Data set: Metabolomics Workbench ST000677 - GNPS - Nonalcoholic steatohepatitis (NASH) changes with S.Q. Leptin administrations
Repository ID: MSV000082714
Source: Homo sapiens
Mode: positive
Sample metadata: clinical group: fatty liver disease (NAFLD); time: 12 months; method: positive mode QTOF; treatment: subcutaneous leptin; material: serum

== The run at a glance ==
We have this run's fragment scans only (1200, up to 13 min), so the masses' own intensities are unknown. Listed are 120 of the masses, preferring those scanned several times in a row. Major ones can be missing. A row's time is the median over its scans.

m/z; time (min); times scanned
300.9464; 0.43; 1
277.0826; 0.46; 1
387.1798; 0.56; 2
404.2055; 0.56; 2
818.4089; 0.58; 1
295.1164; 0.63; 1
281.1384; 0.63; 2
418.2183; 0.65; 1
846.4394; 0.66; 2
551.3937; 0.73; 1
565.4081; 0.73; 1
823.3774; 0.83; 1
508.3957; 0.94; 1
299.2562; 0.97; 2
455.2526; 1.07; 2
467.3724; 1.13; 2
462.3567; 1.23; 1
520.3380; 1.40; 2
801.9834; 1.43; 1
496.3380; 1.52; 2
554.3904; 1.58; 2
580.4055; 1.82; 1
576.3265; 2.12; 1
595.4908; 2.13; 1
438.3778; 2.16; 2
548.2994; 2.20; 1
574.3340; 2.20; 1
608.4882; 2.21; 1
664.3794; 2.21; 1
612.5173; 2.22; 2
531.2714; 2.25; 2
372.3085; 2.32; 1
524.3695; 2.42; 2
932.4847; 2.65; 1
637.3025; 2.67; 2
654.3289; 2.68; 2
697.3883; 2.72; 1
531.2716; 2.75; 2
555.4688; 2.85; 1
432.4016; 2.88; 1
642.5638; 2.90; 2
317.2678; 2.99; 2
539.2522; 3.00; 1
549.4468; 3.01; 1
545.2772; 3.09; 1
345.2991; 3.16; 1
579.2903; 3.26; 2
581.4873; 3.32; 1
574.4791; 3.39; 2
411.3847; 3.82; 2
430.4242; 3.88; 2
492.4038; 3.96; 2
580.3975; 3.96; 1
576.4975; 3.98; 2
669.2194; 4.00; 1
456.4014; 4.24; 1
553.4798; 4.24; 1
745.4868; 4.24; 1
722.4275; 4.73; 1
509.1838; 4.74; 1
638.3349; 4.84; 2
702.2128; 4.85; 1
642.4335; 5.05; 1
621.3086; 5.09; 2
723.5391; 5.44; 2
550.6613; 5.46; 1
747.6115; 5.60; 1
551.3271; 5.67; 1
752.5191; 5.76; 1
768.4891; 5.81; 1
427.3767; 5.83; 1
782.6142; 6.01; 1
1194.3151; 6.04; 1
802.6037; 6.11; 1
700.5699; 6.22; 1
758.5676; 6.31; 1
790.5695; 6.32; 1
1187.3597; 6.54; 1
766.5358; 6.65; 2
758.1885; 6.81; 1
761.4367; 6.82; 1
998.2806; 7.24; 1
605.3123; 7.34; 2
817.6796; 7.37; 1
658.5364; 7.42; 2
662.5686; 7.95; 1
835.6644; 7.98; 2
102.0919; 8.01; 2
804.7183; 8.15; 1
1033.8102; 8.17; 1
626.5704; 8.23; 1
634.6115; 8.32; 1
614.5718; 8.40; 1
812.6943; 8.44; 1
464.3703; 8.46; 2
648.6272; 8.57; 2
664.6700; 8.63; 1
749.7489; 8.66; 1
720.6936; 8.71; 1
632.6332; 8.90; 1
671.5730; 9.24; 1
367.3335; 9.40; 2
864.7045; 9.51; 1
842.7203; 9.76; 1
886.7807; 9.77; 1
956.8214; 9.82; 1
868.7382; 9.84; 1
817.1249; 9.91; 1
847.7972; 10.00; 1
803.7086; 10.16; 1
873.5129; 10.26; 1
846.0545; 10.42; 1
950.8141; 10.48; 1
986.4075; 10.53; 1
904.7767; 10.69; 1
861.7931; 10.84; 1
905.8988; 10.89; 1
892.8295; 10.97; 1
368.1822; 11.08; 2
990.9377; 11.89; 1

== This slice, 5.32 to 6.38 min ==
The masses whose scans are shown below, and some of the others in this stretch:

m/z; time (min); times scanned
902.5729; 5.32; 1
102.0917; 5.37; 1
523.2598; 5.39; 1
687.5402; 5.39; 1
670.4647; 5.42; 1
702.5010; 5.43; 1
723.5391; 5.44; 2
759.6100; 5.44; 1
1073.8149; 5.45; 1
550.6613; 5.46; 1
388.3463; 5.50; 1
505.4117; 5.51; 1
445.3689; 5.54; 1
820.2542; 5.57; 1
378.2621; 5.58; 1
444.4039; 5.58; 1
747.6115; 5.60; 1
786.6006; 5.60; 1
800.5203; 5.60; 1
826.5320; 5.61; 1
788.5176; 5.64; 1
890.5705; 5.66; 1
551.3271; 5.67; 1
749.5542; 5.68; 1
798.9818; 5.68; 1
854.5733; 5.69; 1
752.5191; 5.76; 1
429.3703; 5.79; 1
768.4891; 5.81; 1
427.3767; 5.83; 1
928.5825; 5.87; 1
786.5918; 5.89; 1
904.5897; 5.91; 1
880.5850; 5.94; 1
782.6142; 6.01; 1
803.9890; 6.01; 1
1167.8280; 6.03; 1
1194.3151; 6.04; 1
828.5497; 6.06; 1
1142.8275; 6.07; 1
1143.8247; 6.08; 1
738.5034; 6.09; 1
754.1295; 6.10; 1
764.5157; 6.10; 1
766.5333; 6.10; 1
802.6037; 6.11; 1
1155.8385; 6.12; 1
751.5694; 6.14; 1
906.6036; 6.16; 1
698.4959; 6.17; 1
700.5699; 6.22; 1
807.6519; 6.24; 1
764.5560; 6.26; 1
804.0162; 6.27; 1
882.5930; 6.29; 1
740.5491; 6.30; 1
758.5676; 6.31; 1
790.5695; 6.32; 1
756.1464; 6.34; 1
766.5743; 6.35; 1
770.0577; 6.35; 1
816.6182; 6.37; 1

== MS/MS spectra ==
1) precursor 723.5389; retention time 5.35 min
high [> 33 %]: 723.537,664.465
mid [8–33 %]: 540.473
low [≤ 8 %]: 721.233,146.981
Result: Likely formula C39H77N2O6P ([M+Na]+, ion C39H77N2NaO6P+). Estimated probability 0.97. Likely class: Sphingolipids.
Assigned peaks:
  m/z 664.465 C36H68NNaO6P+ (C3H9N lost)
  m/z 723.537 C39H77N2NaO6P+ (precursor)

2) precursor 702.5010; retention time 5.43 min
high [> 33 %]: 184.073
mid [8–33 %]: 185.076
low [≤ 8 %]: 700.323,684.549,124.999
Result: Likely formula C38H72NO8P ([M+H]+, ion C38H73NO8P+). Estimated probability 0.98. Likely class: Glycerophospholipids.
Assigned peaks:
  m/z 184.073 C5H15NO4P+

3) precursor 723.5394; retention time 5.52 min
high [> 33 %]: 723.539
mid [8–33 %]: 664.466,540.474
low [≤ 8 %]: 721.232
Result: Likely formula C39H77N2O6P ([M+Na]+, ion C39H77N2NaO6P+). Estimated probability 0.97. Likely class: Sphingolipids.
Assigned peaks:
  m/z 664.466 C36H68NNaO6P+ (C3H9N lost)
  m/z 723.539 C39H77N2NaO6P+ (precursor)

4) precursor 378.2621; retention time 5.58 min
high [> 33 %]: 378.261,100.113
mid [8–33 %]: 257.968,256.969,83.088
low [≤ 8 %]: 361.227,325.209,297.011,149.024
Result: Likely formula C22H35NO4 ([M+H]+, ion C22H36NO4+). Estimated probability 0.92.
Assigned peaks:
  m/z 100.113 C6H14N+
  m/z 149.024 C8H5O3+
  m/z 378.261 C22H36NO4+ (precursor)

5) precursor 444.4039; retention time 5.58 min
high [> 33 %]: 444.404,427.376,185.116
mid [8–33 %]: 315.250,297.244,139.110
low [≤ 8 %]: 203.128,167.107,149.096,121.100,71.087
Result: Likely formula C26H50O4 ([M+NH4]+, ion C26H54NO4+). Estimated probability 1.00. Likely class: Fatty Acyls.
Assigned peaks:
  m/z 121.100 C9H13+
  m/z 185.116 C10H17O3+
  m/z 203.128 C10H19O4+
  m/z 315.250 C18H35O4+
  m/z 427.376 C26H51O4+ (NH3 lost)
  m/z 444.404 C26H54NO4+ (precursor)

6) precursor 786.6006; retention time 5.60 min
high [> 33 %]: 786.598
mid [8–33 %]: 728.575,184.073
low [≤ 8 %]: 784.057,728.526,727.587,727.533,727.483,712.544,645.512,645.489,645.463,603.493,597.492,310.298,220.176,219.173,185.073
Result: [M+H]+ of PC 36:2, C44H84NO8P (rule-based lipid annotation).
Assigned peaks:
  m/z 184.073 C5H15NO4P+
  m/z 219.173 C15H23O+
  m/z 603.493 C38H67O5+
  m/z 786.598 C44H85NO8P+ (precursor)

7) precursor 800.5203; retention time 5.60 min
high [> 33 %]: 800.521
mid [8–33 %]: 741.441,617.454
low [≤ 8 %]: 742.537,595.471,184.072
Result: A weak lead: PC 36:6, C44H76NO8P, [M+Na]+. Estimated probability 0.60.
Assigned peaks:
  m/z 741.441 C41H67NaO8P+ (C3H9N lost)
  m/z 800.521 C44H76NNaO8P+ (precursor)

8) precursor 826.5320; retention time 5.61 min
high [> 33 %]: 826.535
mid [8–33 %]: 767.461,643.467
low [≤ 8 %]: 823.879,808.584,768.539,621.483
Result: Likely formula C46H78NO8P ([M+Na]+, ion C46H78NNaO8P+). Estimated probability 0.99. Likely class: Glycerophospholipids.
Assigned peaks:
  m/z 767.461 C43H69NaO8P+ (C3H9N lost)
  m/z 826.535 C46H78NNaO8P+ (precursor)

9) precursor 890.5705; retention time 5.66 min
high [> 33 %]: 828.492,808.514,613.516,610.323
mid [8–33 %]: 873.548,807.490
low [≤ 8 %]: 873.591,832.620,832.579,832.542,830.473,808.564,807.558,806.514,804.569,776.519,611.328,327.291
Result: Composition C46H85NO13P+; not identified further. Estimated probability 0.98. Likely class: Glycerophospholipids.
Assigned peaks:
  m/z 613.516 C40H69O4+
  m/z 806.514 C41H77NO12P+ (C5H8O lost)
  m/z 873.548 C46H82O13P+ (NH3 lost)

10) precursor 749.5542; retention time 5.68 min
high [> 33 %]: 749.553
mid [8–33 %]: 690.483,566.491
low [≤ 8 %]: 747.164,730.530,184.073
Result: Likely formula C41H79N2O6P ([M+Na]+, ion C41H79N2NaO6P+). Estimated probability 0.99. Likely class: Sphingolipids.
Assigned peaks:
  m/z 690.483 C38H70NNaO6P+ (C3H9N lost)
  m/z 749.553 C41H79N2NaO6P+ (precursor)

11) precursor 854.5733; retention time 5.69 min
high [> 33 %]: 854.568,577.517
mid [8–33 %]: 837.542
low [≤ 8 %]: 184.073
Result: PI 34:1, C43H81O13P, [M+NH4]+; phosphatidylinositol by its class-specific fragments.
Assigned peaks:
  m/z 577.517 C37H69O4+
  m/z 837.542 C43H82O13P+ (NH3 lost)
  m/z 854.568 C43H85NO13P+ (precursor)

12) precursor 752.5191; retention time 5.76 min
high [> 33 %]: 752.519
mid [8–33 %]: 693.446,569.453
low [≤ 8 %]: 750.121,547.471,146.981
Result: Likely formula C40H76NO8P ([M+Na]+, ion C40H76NNaO8P+). Estimated probability 0.98. Likely class: Glycerophospholipids.
Assigned peaks:
  m/z 146.981 C2H5NaO4P+
  m/z 693.446 C37H67NaO8P+ (C3H9N lost)
  m/z 752.519 C40H76NNaO8P+ (precursor)

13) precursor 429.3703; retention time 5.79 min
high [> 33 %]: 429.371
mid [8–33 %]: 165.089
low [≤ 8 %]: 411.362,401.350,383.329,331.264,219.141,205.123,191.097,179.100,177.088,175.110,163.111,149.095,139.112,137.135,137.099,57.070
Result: Ion formula probably C29H49O2+.

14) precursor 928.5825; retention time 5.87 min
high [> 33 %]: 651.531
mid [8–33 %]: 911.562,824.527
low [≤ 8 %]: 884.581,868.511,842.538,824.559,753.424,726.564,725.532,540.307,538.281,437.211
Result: A weak lead: PI 40:6, C49H83O13P, [M+NH4]+. This scan alone may not settle the call. Estimated probability 0.52.
Assigned peaks:
  m/z 911.562 C49H84O13P+ (NH3 lost)

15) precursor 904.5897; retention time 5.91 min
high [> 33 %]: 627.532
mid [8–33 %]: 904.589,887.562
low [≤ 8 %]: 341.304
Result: Likely formula C47H83O13P ([M+NH4]+, ion C47H87NO13P+). Estimated probability 0.99. Likely class: Glycerophospholipids.
Assigned peaks:
  m/z 341.304 C21H41O3+
  m/z 627.532 C41H71O4+
  m/z 887.562 C47H84O13P+ (NH3 lost)
  m/z 904.589 C47H87NO13P+ (precursor)

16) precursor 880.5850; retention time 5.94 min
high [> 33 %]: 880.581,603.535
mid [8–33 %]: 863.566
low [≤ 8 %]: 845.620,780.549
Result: [M+NH4]+ of PI 36:2, C45H83O13P (rule-based lipid annotation).
Assigned peaks:
  m/z 603.535 C39H71O4+
  m/z 863.566 C45H84O13P+ (NH3 lost)
  m/z 880.581 C45H87NO13P+ (precursor)

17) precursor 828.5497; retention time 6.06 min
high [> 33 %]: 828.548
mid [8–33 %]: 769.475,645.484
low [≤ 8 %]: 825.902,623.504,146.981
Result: Likely formula C46H80NO8P ([M+Na]+, ion C46H80NNaO8P+). Estimated probability 0.92. Likely class: Glycerophospholipids.
Assigned peaks:
  m/z 769.475 C43H71NaO8P+ (C3H9N lost)
  m/z 828.548 C46H80NNaO8P+ (precursor)

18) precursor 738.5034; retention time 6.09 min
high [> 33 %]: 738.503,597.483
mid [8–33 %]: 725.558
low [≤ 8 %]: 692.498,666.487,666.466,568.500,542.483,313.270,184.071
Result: PE 36:5, C41H72NO8P, [M+H]+; phosphatidylethanolamine by its class-specific fragments.

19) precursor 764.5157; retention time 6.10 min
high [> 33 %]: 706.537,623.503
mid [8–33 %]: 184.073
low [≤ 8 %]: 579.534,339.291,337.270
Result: Composition C43H75NO8P+; not identified further. Estimated probability 0.99.
Assigned peaks:
  m/z 184.073 C5H15NO4P+
  m/z 623.503 C41H67O4+

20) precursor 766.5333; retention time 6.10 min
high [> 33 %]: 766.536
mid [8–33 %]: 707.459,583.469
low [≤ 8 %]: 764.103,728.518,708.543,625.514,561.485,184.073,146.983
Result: Composition C41H78NNaO8P+; not identified further. Estimated probability 0.98. Likely class: Glycerophospholipids.
Assigned peaks:
  m/z 146.983 C4H4O4P+
  m/z 625.514 C39H70NaO4+
  m/z 707.459 C38H69NaO8P+ (C3H9N lost)
  m/z 766.536 C41H78NNaO8P+ (precursor)

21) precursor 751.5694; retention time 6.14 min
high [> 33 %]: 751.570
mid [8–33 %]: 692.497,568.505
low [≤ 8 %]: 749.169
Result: [M+Na]+ of SM 36:2;O2, C41H81N2O6P. Estimated probability 0.96.
Assigned peaks:
  m/z 692.497 C38H72NNaO6P+ (C3H9N lost)
  m/z 751.570 C41H81N2NaO6P+ (precursor)

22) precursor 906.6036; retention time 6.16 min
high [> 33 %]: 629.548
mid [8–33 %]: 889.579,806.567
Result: Level 3: PI 38:3 | C47H85O13P | [M+NH4]+.
Assigned peaks:
  m/z 629.548 C41H73O4+
  m/z 806.567 C46H81NO8P+
  m/z 889.579 C47H86O13P+ (NH3 lost)

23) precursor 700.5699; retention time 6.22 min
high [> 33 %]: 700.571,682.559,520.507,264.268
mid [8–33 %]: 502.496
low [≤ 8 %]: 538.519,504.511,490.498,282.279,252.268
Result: hexosylceramide; HexCer 18:1;O2/16:0; C40H77NO8; [M+H]+.
Assigned peaks:
  m/z 264.268 C18H34N+
  m/z 282.279 C18H36NO+
  m/z 502.496 C34H64NO+
  m/z 520.507 C34H66NO2+
  m/z 538.519 C34H68NO3+
  m/z 682.559 C40H76NO7+ (H2O lost)
  m/z 700.571 C40H78NO8+ (precursor)

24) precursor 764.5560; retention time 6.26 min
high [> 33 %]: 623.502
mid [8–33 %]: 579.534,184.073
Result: Ion formula probably C44H79NO7P+. This spectrum alone may not be enough to confirm it. Estimated probability 0.52.
Assigned peaks:
  m/z 184.073 C5H15NO4P+
  m/z 579.534 C37H71O4+

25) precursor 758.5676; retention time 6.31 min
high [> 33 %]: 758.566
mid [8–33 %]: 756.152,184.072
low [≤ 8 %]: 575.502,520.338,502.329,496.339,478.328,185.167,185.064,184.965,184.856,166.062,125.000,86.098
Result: Lipid: PC 34:2 (C42H80NO8P, [M+H]+). Sum composition; the individual chains are not resolved.
Assigned peaks:
  m/z 125.000 C2H6O4P+
  m/z 184.072 C5H15NO4P+
  m/z 496.339 C24H51NO7P+
  m/z 502.329 C26H49NO6P+
  m/z 575.502 C37H67O4+
  m/z 758.566 C42H81NO8P+ (precursor)

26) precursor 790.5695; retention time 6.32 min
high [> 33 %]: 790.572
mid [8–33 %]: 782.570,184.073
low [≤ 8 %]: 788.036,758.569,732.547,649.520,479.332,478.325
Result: Level 3: PC O-38:7 | C46H80NO7P | [M+H]+.
Assigned peaks:
  m/z 184.073 C5H15NO4P+
  m/z 649.520 C43H69O4+
  m/z 790.572 C46H81NO7P+ (precursor)

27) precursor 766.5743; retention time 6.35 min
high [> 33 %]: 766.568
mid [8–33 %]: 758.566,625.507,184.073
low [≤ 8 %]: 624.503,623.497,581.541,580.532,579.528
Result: Lipid: PC O-36:5 (C44H80NO7P, [M+H]+). Only the total of carbons and double bonds is known.
Assigned peaks:
  m/z 184.073 C5H15NO4P+
  m/z 766.568 C44H81NO7P+ (precursor)

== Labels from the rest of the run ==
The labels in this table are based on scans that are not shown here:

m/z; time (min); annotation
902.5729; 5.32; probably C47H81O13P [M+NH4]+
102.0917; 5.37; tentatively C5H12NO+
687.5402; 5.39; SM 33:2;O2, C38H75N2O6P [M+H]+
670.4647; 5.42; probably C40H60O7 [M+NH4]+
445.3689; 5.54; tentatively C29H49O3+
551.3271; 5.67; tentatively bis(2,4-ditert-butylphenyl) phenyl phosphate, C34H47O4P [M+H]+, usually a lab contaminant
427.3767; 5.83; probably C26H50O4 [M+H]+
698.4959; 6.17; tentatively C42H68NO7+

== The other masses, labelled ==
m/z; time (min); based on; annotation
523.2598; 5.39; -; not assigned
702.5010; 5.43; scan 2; probably C38H72NO8P [M+H]+
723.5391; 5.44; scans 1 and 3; probably C39H77N2O6P [M+Na]+
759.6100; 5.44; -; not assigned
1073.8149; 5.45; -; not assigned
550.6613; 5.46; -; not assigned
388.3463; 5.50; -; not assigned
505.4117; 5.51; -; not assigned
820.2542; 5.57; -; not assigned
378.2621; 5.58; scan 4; probably C22H35NO4 [M+H]+
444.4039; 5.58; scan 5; probably C26H50O4 [M+NH4]+
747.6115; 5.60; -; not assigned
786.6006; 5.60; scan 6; PC 36:2, C44H84NO8P [M+H]+
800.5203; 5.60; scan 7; tentatively PC 36:6, C44H76NO8P [M+Na]+
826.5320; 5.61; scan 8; probably C46H78NO8P [M+Na]+
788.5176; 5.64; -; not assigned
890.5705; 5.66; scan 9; C46H85NO13P+
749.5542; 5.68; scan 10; probably C41H79N2O6P [M+Na]+
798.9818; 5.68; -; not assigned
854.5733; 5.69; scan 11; PI 34:1, C43H81O13P [M+NH4]+
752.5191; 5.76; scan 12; probably C40H76NO8P [M+Na]+
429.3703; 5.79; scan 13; tentatively C29H49O2+
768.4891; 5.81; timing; probably [M+K]+ of the molecule that gives 752.5191 (C40H76NO8P)
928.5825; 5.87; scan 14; tentatively PI 40:6, C49H83O13P [M+NH4]+
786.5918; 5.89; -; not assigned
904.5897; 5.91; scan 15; probably C47H83O13P [M+NH4]+
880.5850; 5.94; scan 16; PI 36:2, C45H83O13P [M+NH4]+
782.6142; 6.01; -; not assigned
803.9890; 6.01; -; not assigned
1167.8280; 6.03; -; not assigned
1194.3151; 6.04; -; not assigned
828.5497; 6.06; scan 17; probably C46H80NO8P [M+Na]+
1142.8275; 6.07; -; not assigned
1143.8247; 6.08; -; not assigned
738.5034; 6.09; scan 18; PE 36:5, C41H72NO8P [M+H]+
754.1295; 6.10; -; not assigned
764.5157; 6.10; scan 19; C43H75NO8P+
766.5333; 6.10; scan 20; C41H78NNaO8P+
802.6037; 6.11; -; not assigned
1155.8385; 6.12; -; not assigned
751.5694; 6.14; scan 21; SM 36:2;O2, C41H81N2O6P [M+Na]+
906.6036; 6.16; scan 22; PI 38:3, C47H85O13P [M+NH4]+
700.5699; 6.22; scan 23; HexCer 18:1;O2/16:0, C40H77NO8 [M+H]+
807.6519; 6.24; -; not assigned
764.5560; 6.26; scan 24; tentatively C44H79NO7P+
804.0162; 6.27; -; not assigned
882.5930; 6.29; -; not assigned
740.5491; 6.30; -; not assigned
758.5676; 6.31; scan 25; PC 34:2, C42H80NO8P [M+H]+
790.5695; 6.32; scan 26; PC O-38:7, C46H80NO7P [M+H]+
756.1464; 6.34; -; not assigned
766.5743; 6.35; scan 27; PC O-36:5, C44H80NO7P [M+H]+
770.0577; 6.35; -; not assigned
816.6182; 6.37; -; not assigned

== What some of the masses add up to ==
- At 5.76 min, 2 masses probably come from one molecule, C40H76NO8P: 752.5191 [M+Na]+ and 768.4891 [M+K]+.